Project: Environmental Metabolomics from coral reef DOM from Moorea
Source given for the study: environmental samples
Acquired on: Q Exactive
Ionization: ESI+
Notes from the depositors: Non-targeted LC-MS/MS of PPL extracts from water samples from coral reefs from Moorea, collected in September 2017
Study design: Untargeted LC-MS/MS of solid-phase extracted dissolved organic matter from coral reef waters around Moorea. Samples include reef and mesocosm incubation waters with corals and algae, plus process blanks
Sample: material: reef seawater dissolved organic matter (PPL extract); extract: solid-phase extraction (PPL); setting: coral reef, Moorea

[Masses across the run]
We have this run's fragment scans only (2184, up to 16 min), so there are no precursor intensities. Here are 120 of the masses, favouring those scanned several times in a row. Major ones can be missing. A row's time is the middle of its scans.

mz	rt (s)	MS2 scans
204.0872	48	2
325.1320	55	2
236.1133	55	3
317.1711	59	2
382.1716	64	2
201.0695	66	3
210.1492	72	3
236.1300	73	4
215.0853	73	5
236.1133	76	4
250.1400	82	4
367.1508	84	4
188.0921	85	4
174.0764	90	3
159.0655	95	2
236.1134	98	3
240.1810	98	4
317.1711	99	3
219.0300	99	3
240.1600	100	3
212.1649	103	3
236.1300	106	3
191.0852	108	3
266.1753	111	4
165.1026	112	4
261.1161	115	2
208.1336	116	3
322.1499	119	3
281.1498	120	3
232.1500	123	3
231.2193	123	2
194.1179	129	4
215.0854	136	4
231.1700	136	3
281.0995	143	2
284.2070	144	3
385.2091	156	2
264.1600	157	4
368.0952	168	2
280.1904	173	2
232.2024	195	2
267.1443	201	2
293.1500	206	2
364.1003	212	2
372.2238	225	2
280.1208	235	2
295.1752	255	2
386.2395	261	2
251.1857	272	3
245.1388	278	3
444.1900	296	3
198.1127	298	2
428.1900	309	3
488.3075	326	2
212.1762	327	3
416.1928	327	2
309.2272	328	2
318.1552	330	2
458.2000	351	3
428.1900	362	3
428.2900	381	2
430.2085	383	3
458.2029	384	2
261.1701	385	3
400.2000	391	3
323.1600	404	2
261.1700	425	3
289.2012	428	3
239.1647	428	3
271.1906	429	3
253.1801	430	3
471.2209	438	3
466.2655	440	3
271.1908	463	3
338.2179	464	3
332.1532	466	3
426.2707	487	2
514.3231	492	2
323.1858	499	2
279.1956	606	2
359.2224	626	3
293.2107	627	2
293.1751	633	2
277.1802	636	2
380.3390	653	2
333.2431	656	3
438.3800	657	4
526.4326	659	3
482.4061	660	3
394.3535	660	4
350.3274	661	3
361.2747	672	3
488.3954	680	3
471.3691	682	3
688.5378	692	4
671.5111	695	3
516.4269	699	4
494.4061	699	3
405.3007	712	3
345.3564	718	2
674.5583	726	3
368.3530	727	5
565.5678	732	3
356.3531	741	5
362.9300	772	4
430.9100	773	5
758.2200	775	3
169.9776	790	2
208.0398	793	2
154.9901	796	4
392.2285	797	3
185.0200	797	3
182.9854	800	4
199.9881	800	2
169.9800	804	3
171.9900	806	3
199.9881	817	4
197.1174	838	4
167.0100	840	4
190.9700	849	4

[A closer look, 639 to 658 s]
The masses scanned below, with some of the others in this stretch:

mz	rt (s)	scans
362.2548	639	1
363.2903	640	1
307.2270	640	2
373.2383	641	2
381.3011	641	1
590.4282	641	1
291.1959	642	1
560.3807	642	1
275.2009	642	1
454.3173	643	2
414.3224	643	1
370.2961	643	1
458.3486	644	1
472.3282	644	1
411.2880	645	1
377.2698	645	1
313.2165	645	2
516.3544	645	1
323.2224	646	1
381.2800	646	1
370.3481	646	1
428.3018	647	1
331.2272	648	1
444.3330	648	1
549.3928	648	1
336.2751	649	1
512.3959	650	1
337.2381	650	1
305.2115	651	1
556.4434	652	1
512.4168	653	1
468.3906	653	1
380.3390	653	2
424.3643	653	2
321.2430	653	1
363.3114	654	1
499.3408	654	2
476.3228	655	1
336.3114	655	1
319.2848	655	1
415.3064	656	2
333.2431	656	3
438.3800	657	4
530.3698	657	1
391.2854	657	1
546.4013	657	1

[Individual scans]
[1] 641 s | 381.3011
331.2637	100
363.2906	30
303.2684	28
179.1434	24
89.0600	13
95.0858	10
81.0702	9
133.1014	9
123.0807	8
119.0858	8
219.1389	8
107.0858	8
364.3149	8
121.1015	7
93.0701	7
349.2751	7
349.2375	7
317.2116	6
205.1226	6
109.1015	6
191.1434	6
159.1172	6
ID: Ion formula C23H41O4+; adduct and structure open. Estimated probability 1.00.
Peak assignments:
m/z 81.0702 C6H9+
m/z 93.0701 C7H9+
m/z 95.0858 C7H11+
m/z 107.0858 C8H11+
m/z 109.1015 C8H13+
m/z 119.0858 C9H11+
m/z 121.1015 C9H13+
m/z 123.0807 C8H11O+
m/z 133.1014 C10H13+
m/z 159.1172 C12H15+
m/z 179.1434 C12H19O+
m/z 191.1434 C13H19O+
m/z 205.1226 C13H17O2+
m/z 303.2684 C21H35O+
m/z 331.2637 C22H35O2+
m/z 349.2751 C22H37O3+
m/z 363.2906 C23H39O3+

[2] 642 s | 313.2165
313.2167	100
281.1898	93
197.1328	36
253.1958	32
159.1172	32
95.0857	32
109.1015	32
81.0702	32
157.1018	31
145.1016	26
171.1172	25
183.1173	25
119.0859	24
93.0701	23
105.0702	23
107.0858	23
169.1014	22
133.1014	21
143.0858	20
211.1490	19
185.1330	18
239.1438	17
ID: Ion formula C21H29O2+; adduct and structure open. Estimated probability 1.00.
Peak assignments:
m/z 81.0702 C6H9+
m/z 93.0701 C7H9+
m/z 95.0857 C7H11+
m/z 105.0702 C8H9+
m/z 107.0858 C8H11+
m/z 109.1015 C8H13+
m/z 119.0859 C9H11+
m/z 133.1014 C10H13+
m/z 143.0858 C11H11+
m/z 145.1016 C11H13+
m/z 157.1018 C12H13+
m/z 159.1172 C12H15+
m/z 169.1014 C13H13+
m/z 171.1172 C13H15+
m/z 183.1173 C14H15+
m/z 185.1330 C14H17+
m/z 197.1328 C15H17+
m/z 211.1490 C16H19+
m/z 239.1438 C17H19O+
m/z 253.1958 C19H25+
m/z 281.1898 C20H25O+
m/z 313.2167 C21H29O2+ precursor

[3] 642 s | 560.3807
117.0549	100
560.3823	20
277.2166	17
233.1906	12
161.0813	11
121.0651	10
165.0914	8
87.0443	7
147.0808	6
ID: C29H54NO9+; most likely C29H50O9 as [M+NH4]+. No structure assigned. Estimated probability 0.99.
Candidates for C29H50O9 [M+NH4]+, with the chance of each:
0.22 COC(=O)COCCOCCOCCOCCOCCOCCOc1ccc(C(C)(C)CC(C)(C)C)cc1 (in silico)
0.04 CCCCCCCCc1ccc(OCCOCCOCCOCCOCCOCCOCC(=O)OC)cc1
0.74 not listed
Peak assignments:
m/z 87.0443 C4H7O2+
m/z 117.0549 C5H9O3+
m/z 121.0651 C8H9O+
m/z 147.0808 C10H11O+
m/z 161.0813 C7H13O4+
m/z 165.0914 C10H13O2+
m/z 233.1906 C16H25O+
m/z 277.2166 C18H29O2+
m/z 560.3823 C29H54NO9+ precursor

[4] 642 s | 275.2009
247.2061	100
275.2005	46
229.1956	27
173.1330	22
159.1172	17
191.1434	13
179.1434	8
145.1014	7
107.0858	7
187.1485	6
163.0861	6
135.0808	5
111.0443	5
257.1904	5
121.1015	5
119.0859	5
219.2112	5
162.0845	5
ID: Ion formula C18H27O2+; adduct and structure open. Estimated probability 1.00.
Peak assignments:
m/z 107.0858 C8H11+
m/z 111.0443 C6H7O2+
m/z 119.0859 C9H11+
m/z 121.1015 C9H13+
m/z 135.0808 C9H11O+
m/z 145.1014 C11H13+
m/z 159.1172 C12H15+
m/z 173.1330 C13H17+
m/z 179.1434 C12H19O+
m/z 187.1485 C14H19+
m/z 191.1434 C13H19O+
m/z 219.2112 C16H27+
m/z 229.1956 C17H25+
m/z 247.2061 C17H27O+
m/z 257.1904 C18H25O+
m/z 275.2005 C18H27O2+ precursor

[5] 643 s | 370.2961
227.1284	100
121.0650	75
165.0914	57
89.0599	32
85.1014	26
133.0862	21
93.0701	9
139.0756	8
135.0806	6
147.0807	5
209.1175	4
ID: C21H40NO4+; most likely C21H36O4 as [M+NH4]+. No structure assigned. Estimated probability 0.99.
Candidates for C21H36O4 [M+NH4]+, with the chance of each:
0.29 CCCCCCC(C)(C)c1ccc(OCCOCCOCCO)cc1
0.71 not listed
Peak assignments:
m/z 85.1014 C6H13+
m/z 93.0701 C7H9+
m/z 121.0650 C8H9O+
m/z 135.0806 C9H11O+
m/z 139.0756 C8H11O2+
m/z 147.0807 C10H11O+
m/z 165.0914 C10H13O2+
m/z 227.1284 C12H19O4+

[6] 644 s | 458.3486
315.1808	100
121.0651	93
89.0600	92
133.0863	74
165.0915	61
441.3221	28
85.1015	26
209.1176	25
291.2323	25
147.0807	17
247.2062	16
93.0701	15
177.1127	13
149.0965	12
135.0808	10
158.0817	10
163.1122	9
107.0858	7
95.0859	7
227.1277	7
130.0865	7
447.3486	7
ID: Ion formula C25H48NO6+; adduct and structure open. Estimated probability 1.00.
Peak assignments:
m/z 85.1015 C6H13+
m/z 93.0701 C7H9+
m/z 95.0859 C7H11+
m/z 107.0858 C8H11+
m/z 121.0651 C8H9O+
m/z 135.0808 C9H11O+
m/z 147.0807 C10H11O+
m/z 149.0965 C10H13O+
m/z 158.0817 C7H12NO3+
m/z 163.1122 C11H15O+
m/z 165.0915 C10H13O2+
m/z 209.1176 C12H17O3+
m/z 227.1277 C12H19O4+
m/z 247.2062 C17H27O+
m/z 315.1808 C16H27O6+
m/z 441.3221 C25H45O6+

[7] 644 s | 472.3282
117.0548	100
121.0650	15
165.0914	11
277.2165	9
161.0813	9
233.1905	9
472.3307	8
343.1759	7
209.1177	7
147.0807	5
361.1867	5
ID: C25H46NO7+; most likely C25H42O7 as [M+NH4]+. No structure assigned. Estimated probability 0.99.
Candidates for C25H42O7 [M+NH4]+, with the chance of each:
0.21 COC(=O)COCCOCCOCCOCCOc1ccc(C(C)(C)CC(C)(C)C)cc1 (in silico)
0.04 CCCCCCCCc1ccc(OCCOCCOCCOCCOCC(=O)OC)cc1
0.75 not listed
Peak assignments:
m/z 117.0548 C5H9O3+
m/z 121.0650 C8H9O+
m/z 147.0807 C10H11O+
m/z 161.0813 C7H13O4+
m/z 165.0914 C10H13O2+
m/z 209.1177 C12H17O3+
m/z 233.1905 C16H25O+
m/z 277.2165 C18H29O2+
m/z 343.1759 C17H27O7+
m/z 472.3307 C25H46NO7+ precursor

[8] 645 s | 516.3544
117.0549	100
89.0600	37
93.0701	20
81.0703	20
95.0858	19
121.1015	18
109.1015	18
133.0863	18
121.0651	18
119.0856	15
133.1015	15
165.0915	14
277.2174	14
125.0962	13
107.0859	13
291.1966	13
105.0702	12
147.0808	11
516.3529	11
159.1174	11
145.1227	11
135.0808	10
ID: C27H50NO8+; most likely C27H46O8 as [M+NH4]+. No structure assigned. Estimated probability 0.95.
Peak assignments:
m/z 81.0703 C6H9+
m/z 93.0701 C7H9+
m/z 95.0858 C7H11+
m/z 105.0702 C8H9+
m/z 107.0859 C8H11+
m/z 109.1015 C8H13+
m/z 117.0549 C5H9O3+
m/z 119.0856 C9H11+
m/z 121.0651 C8H9O+
m/z 121.1015 C9H13+
m/z 125.0962 C8H13O+
m/z 133.1015 C10H13+
m/z 135.0808 C9H11O+
m/z 145.1227 C8H17O2+
m/z 147.0808 C10H11O+
m/z 159.1174 C12H15+
m/z 165.0915 C10H13O2+
m/z 277.2174 C18H29O2+
m/z 516.3529 C27H50NO8+ precursor

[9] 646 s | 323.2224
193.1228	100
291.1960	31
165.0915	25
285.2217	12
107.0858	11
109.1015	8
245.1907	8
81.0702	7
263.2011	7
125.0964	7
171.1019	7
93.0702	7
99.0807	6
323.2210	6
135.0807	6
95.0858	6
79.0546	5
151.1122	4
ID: C19H31O4+; most likely C19H30O4 as [M+H]+. No structure assigned. Estimated probability 0.95.
Peak assignments:
m/z 79.0546 C6H7+
m/z 81.0702 C6H9+
m/z 93.0702 C7H9+
m/z 95.0858 C7H11+
m/z 99.0807 C6H11O+
m/z 107.0858 C8H11+
m/z 109.1015 C8H13+
m/z 125.0964 C8H13O+
m/z 135.0807 C9H11O+
m/z 151.1122 C10H15O+
m/z 165.0915 C10H13O2+
m/z 171.1019 C9H15O3+
m/z 193.1228 C12H17O2+
m/z 245.1907 C17H25O+
m/z 263.2011 C17H27O2+
m/z 291.1960 C18H27O3+
m/z 323.2210 C19H31O4+ precursor

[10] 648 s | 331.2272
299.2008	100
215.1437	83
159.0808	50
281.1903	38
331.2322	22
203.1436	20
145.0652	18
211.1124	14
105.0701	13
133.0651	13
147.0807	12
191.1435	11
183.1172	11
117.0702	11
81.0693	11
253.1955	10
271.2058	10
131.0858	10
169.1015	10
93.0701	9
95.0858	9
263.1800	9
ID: Tentatively CCCCCC=CC=C1C=CC(=O)C1CC=CCCCC(=O)OC or a related isomer (C21H30O3, [M+H]+). Estimated probability 0.51.
Candidates for C21H30O3 [M+H]+, with the chance of each:
0.13 CCCCCC=CC=C1C=CC(=O)C1CC=CCCCC(=O)OC
0.87 not listed
Peak assignments:
m/z 81.0693 C6H9+
m/z 93.0701 C7H9+
m/z 95.0858 C7H11+
m/z 105.0701 C8H9+
m/z 117.0702 C9H9+
m/z 131.0858 C10H11+
m/z 133.0651 C9H9O+
m/z 145.0652 C10H9O+
m/z 147.0807 C10H11O+
m/z 159.0808 C11H11O+
m/z 169.1015 C13H13+
m/z 183.1172 C14H15+
m/z 191.1435 C13H19O+
m/z 203.1436 C14H19O+
m/z 215.1437 C15H19O+
m/z 253.1955 C19H25+
m/z 263.1800 C20H23+
m/z 271.2058 C19H27O+
m/z 281.1903 C20H25O+
m/z 299.2008 C20H27O2+

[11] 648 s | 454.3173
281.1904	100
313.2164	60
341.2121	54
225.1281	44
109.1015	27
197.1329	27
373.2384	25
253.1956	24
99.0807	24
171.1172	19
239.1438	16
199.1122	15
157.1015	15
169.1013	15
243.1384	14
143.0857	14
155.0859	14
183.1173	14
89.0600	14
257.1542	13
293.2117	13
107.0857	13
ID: C25H44NO6+; most likely C25H40O6 as [M+NH4]+. No structure assigned. Estimated probability 0.98.
Candidates for C25H40O6 [M+NH4]+, with the chance of each:
0.12 COC1CC2(OC)OC(OC)C3C(OC(C)=O)CC(C(C)=CCC=C(C)C)C3C2C1C
0.88 not listed
Peak assignments:
m/z 99.0807 C6H11O+
m/z 107.0857 C8H11+
m/z 109.1015 C8H13+
m/z 143.0857 C11H11+
m/z 155.0859 C12H11+
m/z 157.1015 C12H13+
m/z 169.1013 C13H13+
m/z 171.1172 C13H15+
m/z 183.1173 C14H15+
m/z 197.1329 C15H17+
m/z 199.1122 C14H15O+
m/z 225.1281 C16H17O+
m/z 239.1438 C17H19O+
m/z 243.1384 C16H19O2+
m/z 293.2117 C18H29O3+
m/z 341.2121 C22H29O3+
m/z 373.2384 C23H33O4+

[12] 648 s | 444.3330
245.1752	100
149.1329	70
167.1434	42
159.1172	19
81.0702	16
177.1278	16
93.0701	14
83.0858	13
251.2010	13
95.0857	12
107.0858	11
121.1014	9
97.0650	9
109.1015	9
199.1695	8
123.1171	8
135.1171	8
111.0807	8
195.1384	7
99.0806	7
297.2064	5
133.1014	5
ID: Ion formula C24H46NO6+; adduct and structure open. Estimated probability 0.97.
Peak assignments:
m/z 81.0702 C6H9+
m/z 83.0858 C6H11+
m/z 93.0701 C7H9+
m/z 95.0857 C7H11+
m/z 97.0650 C6H9O+
m/z 99.0806 C6H11O+
m/z 107.0858 C8H11+
m/z 109.1015 C8H13+
m/z 111.0807 C7H11O+
m/z 121.1014 C9H13+
m/z 123.1171 C9H15+
m/z 133.1014 C10H13+
m/z 135.1171 C10H15+
m/z 149.1329 C11H17+
m/z 159.1172 C12H15+
m/z 167.1434 C11H19O+
m/z 177.1278 C12H17O+
m/z 195.1384 C12H19O2+
m/z 199.1695 C12H23O2+
m/z 245.1752 C13H25O4+
m/z 251.2010 C16H27O2+
m/z 297.2064 C17H29O4+

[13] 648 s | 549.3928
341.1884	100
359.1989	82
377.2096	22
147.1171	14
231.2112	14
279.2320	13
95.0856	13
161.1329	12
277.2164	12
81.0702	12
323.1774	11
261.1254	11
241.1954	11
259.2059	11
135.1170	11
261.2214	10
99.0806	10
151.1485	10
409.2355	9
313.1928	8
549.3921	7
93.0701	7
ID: Small ions: 161.1329 C12H17+, 151.1485 C11H19+, 147.1171 C11H15+, 135.1170 C10H15+, 99.0806 C6H11O+, 95.0856 C7H11+, 93.0701 C7H9+, 81.0702 C6H9+. Formula: undetermined. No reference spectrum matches.

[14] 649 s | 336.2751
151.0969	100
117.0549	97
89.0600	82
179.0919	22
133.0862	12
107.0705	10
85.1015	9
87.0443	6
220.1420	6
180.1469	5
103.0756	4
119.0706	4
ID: C17H38NO5+; most likely C17H34O5 as [M+NH4]+. No structure assigned. Estimated probability 0.97.
Candidates for C17H34O5 [M+NH4]+, with the chance of each:
0.22 methyl 2-[2-(2-decoxyethoxy)ethoxy]acetate, CCCCCCCCCCOCCOCCOCC(=O)OC
0.78 not listed
Peak assignments:
m/z 85.1015 C6H13+
m/z 87.0443 C4H7O2+
m/z 103.0756 C5H11O2+
m/z 107.0705 C4H11O3+
m/z 117.0549 C5H9O3+
m/z 119.0706 C5H11O3+
m/z 151.0969 C6H15O4+
m/z 179.0919 C7H15O5+

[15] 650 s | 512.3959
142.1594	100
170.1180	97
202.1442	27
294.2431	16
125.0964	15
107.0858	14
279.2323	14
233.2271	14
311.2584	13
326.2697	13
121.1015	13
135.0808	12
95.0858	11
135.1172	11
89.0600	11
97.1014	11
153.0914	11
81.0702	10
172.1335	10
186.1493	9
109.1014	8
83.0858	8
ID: Ion formula C29H54NO6+; adduct and structure open. Estimated probability 0.97.
Peak assignments:
m/z 81.0702 C6H9+
m/z 83.0858 C6H11+
m/z 95.0858 C7H11+
m/z 97.1014 C7H13+
m/z 107.0858 C8H11+
m/z 109.1014 C8H13+
m/z 121.1015 C9H13+
m/z 125.0964 C8H13O+
m/z 135.0808 C9H11O+
m/z 135.1172 C10H15+
m/z 142.1594 C9H20N+
m/z 153.0914 C9H13O2+
m/z 170.1180 C9H16NO2+
m/z 172.1335 C9H18NO2+
m/z 186.1493 C10H20NO2+
m/z 202.1442 C10H20NO3+
m/z 233.2271 C17H29+
m/z 279.2323 C18H31O2+
m/z 294.2431 C18H32NO2+
m/z 311.2584 C19H35O3+
m/z 326.2697 C19H36NO3+

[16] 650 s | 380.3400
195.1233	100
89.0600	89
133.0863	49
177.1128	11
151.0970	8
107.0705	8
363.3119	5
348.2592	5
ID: Small ions: 151.0970 C6H15O4+, 133.0863 C6H13O3+, 107.0705 C4H11O3+, 89.0600 C4H9O2+. Commonly read as 133.0863 (polyethylene glycol unit), 89.0600 (polyethylene glycol unit), though other structures fit. Formula: undetermined. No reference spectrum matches.

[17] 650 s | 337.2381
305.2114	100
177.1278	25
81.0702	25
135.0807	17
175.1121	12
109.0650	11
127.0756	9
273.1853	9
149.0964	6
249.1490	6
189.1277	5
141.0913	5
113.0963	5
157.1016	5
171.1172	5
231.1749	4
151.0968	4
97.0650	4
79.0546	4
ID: Ion formula C20H33O4+; adduct and structure open. A better scan would help confirm this. Estimated probability 0.95.
Peak assignments:
m/z 79.0546 C6H7+
m/z 81.0702 C6H9+
m/z 97.0650 C6H9O+
m/z 109.0650 C7H9O+
m/z 113.0963 C7H13O+
m/z 127.0756 C7H11O2+
m/z 135.0807 C9H11O+
m/z 141.0913 C8H13O2+
m/z 149.0964 C10H13O+
m/z 151.0968 C6H15O4+
m/z 157.1016 C12H13+
m/z 171.1172 C13H15+
m/z 175.1121 C12H15O+
m/z 177.1278 C12H17O+
m/z 189.1277 C13H17O+
m/z 231.1749 C16H23O+
m/z 249.1490 C15H21O3+
m/z 273.1853 C18H25O2+
m/z 305.2114 C19H29O3+

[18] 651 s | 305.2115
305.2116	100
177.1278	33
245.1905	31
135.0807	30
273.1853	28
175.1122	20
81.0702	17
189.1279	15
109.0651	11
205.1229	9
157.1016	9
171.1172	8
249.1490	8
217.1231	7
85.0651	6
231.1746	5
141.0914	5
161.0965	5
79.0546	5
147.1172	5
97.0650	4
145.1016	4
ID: Ion formula C19H29O3+; adduct and structure open. Estimated probability 1.00.
Peak assignments:
m/z 79.0546 C6H7+
m/z 81.0702 C6H9+
m/z 85.0651 C5H9O+
m/z 97.0650 C6H9O+
m/z 109.0651 C7H9O+
m/z 135.0807 C9H11O+
m/z 141.0914 C8H13O2+
m/z 145.1016 C11H13+
m/z 147.1172 C11H15+
m/z 157.1016 C12H13+
m/z 161.0965 C11H13O+
m/z 171.1172 C13H15+
m/z 175.1122 C12H15O+
m/z 177.1278 C12H17O+
m/z 189.1279 C13H17O+
m/z 205.1229 C13H17O2+
m/z 217.1231 C14H17O2+
m/z 231.1746 C16H23O+
m/z 245.1905 C17H25O+
m/z 249.1490 C15H21O3+
m/z 273.1853 C18H25O2+
m/z 305.2116 C19H29O3+ precursor

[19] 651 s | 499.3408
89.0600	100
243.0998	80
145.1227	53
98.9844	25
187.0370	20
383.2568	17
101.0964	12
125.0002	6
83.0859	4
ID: C24H52O8P+; most likely C24H51O8P as [M+H]+. No structure assigned. Estimated probability 0.91.
Peak assignments:
m/z 83.0859 C6H11+
m/z 89.0600 C4H9O2+
m/z 98.9844 H4O4P+
m/z 101.0964 C6H13O+
m/z 125.0002 C2H6O4P+
m/z 145.1227 C8H17O2+
m/z 187.0370 C4H12O6P+
m/z 243.0998 C8H20O6P+
m/z 383.2568 C18H40O6P+

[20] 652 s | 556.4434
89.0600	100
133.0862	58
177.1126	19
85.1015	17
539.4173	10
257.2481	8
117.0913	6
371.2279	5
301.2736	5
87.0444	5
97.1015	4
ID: Tentatively Octaethylene glycol monododecyl ether, CCCCCCCCCCCCOCCOCCOCCOCCOCCOCCOCCOCCO or a related isomer (C28H58O9, [M+NH4]+). Estimated probability 0.58. Class: Organooxygen compounds.
Peak assignments:
m/z 85.1015 C6H13+
m/z 87.0444 C4H7O2+
m/z 89.0600 C4H9O2+
m/z 97.1015 C7H13+
m/z 117.0913 C6H13O2+
m/z 133.0862 C6H13O3+
m/z 177.1126 C8H17O4+
m/z 257.2481 C16H33O2+
m/z 301.2736 C18H37O3+
m/z 371.2279 C16H35O9+
m/z 539.4173 C28H59O9+

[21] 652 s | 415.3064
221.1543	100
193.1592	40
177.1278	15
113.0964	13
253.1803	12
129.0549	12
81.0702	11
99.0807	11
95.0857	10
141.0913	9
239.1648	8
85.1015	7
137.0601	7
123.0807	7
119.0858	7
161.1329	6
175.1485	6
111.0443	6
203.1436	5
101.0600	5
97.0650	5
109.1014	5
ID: C23H43O6+; most likely C23H42O6 as [M+H]+. No structure assigned. Estimated probability 0.84.
Peak assignments:
m/z 81.0702 C6H9+
m/z 85.1015 C6H13+
m/z 95.0857 C7H11+
m/z 97.0650 C6H9O+
m/z 99.0807 C6H11O+
m/z 101.0600 C5H9O2+
m/z 109.1014 C8H13+
m/z 111.0443 C6H7O2+
m/z 113.0964 C7H13O+
m/z 119.0858 C9H11+
m/z 123.0807 C8H11O+
m/z 129.0549 C6H9O3+
m/z 137.0601 C8H9O2+
m/z 141.0913 C8H13O2+
m/z 161.1329 C12H17+
m/z 175.1485 C13H19+
m/z 177.1278 C12H17O+
m/z 193.1592 C13H21O+
m/z 203.1436 C14H19O+
m/z 221.1543 C14H21O2+
m/z 239.1648 C14H23O3+
m/z 253.1803 C15H25O3+

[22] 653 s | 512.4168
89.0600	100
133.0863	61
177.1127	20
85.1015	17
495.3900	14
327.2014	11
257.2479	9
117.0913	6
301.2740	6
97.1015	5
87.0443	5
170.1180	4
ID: Tentatively Dodecylheptaglycol, CCCCCCCCCCCCOCCOCCOCCOCCOCCOCCOCCO or a related isomer (C26H54O8, [M+NH4]+). Estimated probability 0.70. Class: Organooxygen compounds.
Peak assignments:
m/z 85.1015 C6H13+
m/z 87.0443 C4H7O2+
m/z 89.0600 C4H9O2+
m/z 97.1015 C7H13+
m/z 117.0913 C6H13O2+
m/z 133.0863 C6H13O3+
m/z 170.1180 C9H16NO2+
m/z 177.1127 C8H17O4+
m/z 257.2479 C16H33O2+
m/z 327.2014 C14H31O8+
m/z 495.3900 C26H55O8+

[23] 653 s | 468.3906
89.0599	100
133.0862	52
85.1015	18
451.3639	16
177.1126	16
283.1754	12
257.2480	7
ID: C24H54NO7+; most likely C24H50O7 as [M+NH4]+. No structure assigned. Estimated probability 0.82.
Candidates for C24H50O7 [M+NH4]+, with the chance of each:
0.38 Hexaethylene glycol monododecyl ether, CCCCCCCCCCCCOCCOCCOCCOCCOCCOCCO
0.05 CCCCCCCCCCC(C)OCCOCCOCCOCCOCCOCCO (in silico)
0.57 not listed
Peak assignments:
m/z 85.1015 C6H13+
m/z 257.2480 C16H33O2+
m/z 283.1754 C12H27O7+
m/z 451.3639 C24H51O7+

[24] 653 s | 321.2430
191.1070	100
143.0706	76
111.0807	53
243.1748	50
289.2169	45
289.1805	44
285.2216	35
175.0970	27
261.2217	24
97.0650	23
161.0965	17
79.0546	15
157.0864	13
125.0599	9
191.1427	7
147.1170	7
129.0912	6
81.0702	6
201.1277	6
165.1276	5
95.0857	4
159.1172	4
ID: C20H33O3+; most likely C20H32O3 as [M+H]+. No structure assigned. Estimated probability 0.80.
Peak assignments:
m/z 79.0546 C6H7+
m/z 81.0702 C6H9+
m/z 95.0857 C7H11+
m/z 97.0650 C6H9O+
m/z 111.0807 C7H11O+
m/z 125.0599 C7H9O2+
m/z 129.0912 C7H13O2+
m/z 143.0706 C7H11O3+
m/z 147.1170 C11H15+
m/z 157.0864 C8H13O3+
m/z 159.1172 C12H15+
m/z 161.0965 C11H13O+
m/z 165.1276 C11H17O+
m/z 191.1070 C12H15O2+
m/z 191.1427 C13H19O+
m/z 243.1748 C17H23O+
m/z 261.2217 C18H29O+
m/z 285.2216 C20H29O+
m/z 289.2169 C19H29O2+

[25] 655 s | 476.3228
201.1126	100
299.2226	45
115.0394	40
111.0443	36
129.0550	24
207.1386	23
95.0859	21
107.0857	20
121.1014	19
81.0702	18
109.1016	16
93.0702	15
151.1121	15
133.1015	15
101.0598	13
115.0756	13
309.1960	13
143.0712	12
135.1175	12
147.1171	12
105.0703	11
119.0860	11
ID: C24H46NO8+; most likely C24H42O8 as [M+NH4]+. No structure assigned. A better scan would help confirm this. Estimated probability 0.91.
Peak assignments:
m/z 81.0702 C6H9+
m/z 93.0702 C7H9+
m/z 95.0859 C7H11+
m/z 101.0598 C5H9O2+
m/z 105.0703 C8H9+
m/z 107.0857 C8H11+
m/z 109.1016 C8H13+
m/z 111.0443 C6H7O2+
m/z 115.0394 C5H7O3+
m/z 115.0756 C6H11O2+
m/z 119.0860 C9H11+
m/z 121.1014 C9H13+
m/z 129.0550 C6H9O3+
m/z 133.1015 C10H13+
m/z 135.1175 C10H15+
m/z 143.0712 C7H11O3+
m/z 147.1171 C11H15+
m/z 151.1121 C10H15O+
m/z 201.1126 C10H17O4+
m/z 207.1386 C13H19O2+
m/z 299.2226 C17H31O4+

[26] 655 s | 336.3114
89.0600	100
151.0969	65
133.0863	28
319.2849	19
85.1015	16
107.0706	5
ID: Likely Triethylene Glycol Monododecyl Ether, CCCCCCCCCCCCOCCOCCOCCO or a close isomer (C18H38O4, [M+NH4]+). Estimated probability 0.72.
Peak assignments:
m/z 85.1015 C6H13+
m/z 107.0706 C4H11O3+
m/z 151.0969 C6H15O4+
m/z 319.2849 C18H39O4+

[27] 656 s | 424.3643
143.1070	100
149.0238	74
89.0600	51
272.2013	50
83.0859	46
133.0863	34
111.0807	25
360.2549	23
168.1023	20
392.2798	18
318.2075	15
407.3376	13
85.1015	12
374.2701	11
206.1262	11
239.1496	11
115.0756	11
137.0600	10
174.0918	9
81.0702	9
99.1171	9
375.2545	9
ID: Likely Laureth-5, CCCCCCCCCCCCOCCOCCOCCOCCOCCO or a close isomer (C22H46O6, [M+NH4]+). Estimated probability 0.76.
Candidates for C22H46O6 [M+NH4]+, with the chance of each:
0.27 Laureth-5, CCCCCCCCCCCCOCCOCCOCCOCCOCCO
0.73 not listed
Peak assignments:
m/z 81.0702 C6H9+
m/z 83.0859 C6H11+
m/z 85.1015 C6H13+
m/z 99.1171 C7H15+
m/z 111.0807 C7H11O+
m/z 115.0756 C6H11O2+
m/z 137.0600 C8H9O2+
m/z 143.1070 C8H15O2+
m/z 168.1023 C9H14NO2+
m/z 239.1496 C10H23O6+
m/z 407.3376 C22H47O6+

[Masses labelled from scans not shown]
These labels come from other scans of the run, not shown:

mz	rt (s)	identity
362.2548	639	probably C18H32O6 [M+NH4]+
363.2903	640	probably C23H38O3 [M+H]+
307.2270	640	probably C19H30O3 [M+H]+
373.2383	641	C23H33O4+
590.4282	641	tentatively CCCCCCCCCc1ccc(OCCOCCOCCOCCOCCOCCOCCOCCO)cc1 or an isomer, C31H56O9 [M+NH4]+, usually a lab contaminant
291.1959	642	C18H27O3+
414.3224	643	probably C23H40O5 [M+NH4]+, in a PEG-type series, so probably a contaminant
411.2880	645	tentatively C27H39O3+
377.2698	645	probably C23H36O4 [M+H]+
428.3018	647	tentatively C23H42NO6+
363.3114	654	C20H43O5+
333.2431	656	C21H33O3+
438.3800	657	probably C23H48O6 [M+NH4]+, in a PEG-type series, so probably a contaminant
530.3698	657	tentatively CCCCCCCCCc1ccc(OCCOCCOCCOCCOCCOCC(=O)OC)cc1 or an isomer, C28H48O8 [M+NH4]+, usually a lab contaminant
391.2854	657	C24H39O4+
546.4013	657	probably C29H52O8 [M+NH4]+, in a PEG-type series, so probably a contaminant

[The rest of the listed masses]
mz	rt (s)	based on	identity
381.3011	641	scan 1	C23H41O4+
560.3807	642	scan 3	probably C29H50O9 [M+NH4]+
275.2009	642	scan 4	C18H27O2+
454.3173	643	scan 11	probably C25H40O6 [M+NH4]+
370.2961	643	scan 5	probably C21H36O4 [M+NH4]+, in a PEG-type series, so probably a contaminant
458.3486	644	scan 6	C25H48NO6+, in a PEG-type series, so probably a contaminant
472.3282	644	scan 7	probably C25H42O7 [M+NH4]+
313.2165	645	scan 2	C21H29O2+
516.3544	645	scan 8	probably C27H46O8 [M+NH4]+
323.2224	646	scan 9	probably C19H30O4 [M+H]+
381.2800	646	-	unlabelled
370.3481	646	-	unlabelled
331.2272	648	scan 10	tentatively CCCCCC=CC=C1C=CC(=O)C1CC=CCCCC(=O)OC or an isomer, C21H30O3 [M+H]+
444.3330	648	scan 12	C24H46NO6+
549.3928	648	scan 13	unlabelled
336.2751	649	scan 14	probably C17H34O5 [M+NH4]+
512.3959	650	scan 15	C29H54NO6+
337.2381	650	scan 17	probably C20H33O4+
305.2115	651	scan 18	C19H29O3+
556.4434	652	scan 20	tentatively Octaethylene glycol monododecyl ether or an isomer, C28H58O9 [M+NH4]+, usually a lab contaminant
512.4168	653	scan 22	tentatively Dodecylheptaglycol or an isomer, C26H54O8 [M+NH4]+, usually a lab contaminant
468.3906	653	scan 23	probably C24H50O7 [M+NH4]+, in a PEG-type series, so probably a contaminant
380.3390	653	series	likely a PEG-type polymer or detergent, one of a series with steps of C2H4O
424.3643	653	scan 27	likely Laureth-5 or an isomer, C22H46O6 [M+NH4]+, usually a lab contaminant
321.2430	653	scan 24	probably C20H32O3 [M+H]+
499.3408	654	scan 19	probably C24H51O8P [M+H]+
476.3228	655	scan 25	probably C24H42O8 [M+NH4]+
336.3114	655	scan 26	likely Triethylene Glycol Monododecyl Ether or an isomer, C18H38O4 [M+NH4]+, usually a lab contaminant
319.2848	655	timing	probably [M+H]+ of the molecule that gives 336.3114 (likely Triethylene Glycol Monododecyl Ether or an isomer), usually a lab contaminant
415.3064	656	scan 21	probably C23H42O6 [M+H]+

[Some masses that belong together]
- At 655 s, 2 masses probably come from one molecule, likely Triethylene Glycol Monododecyl Ether or an isomer (C18H38O4), usually a lab contaminant: 336.3114 [M+NH4]+ and 319.2848 [M+H]+.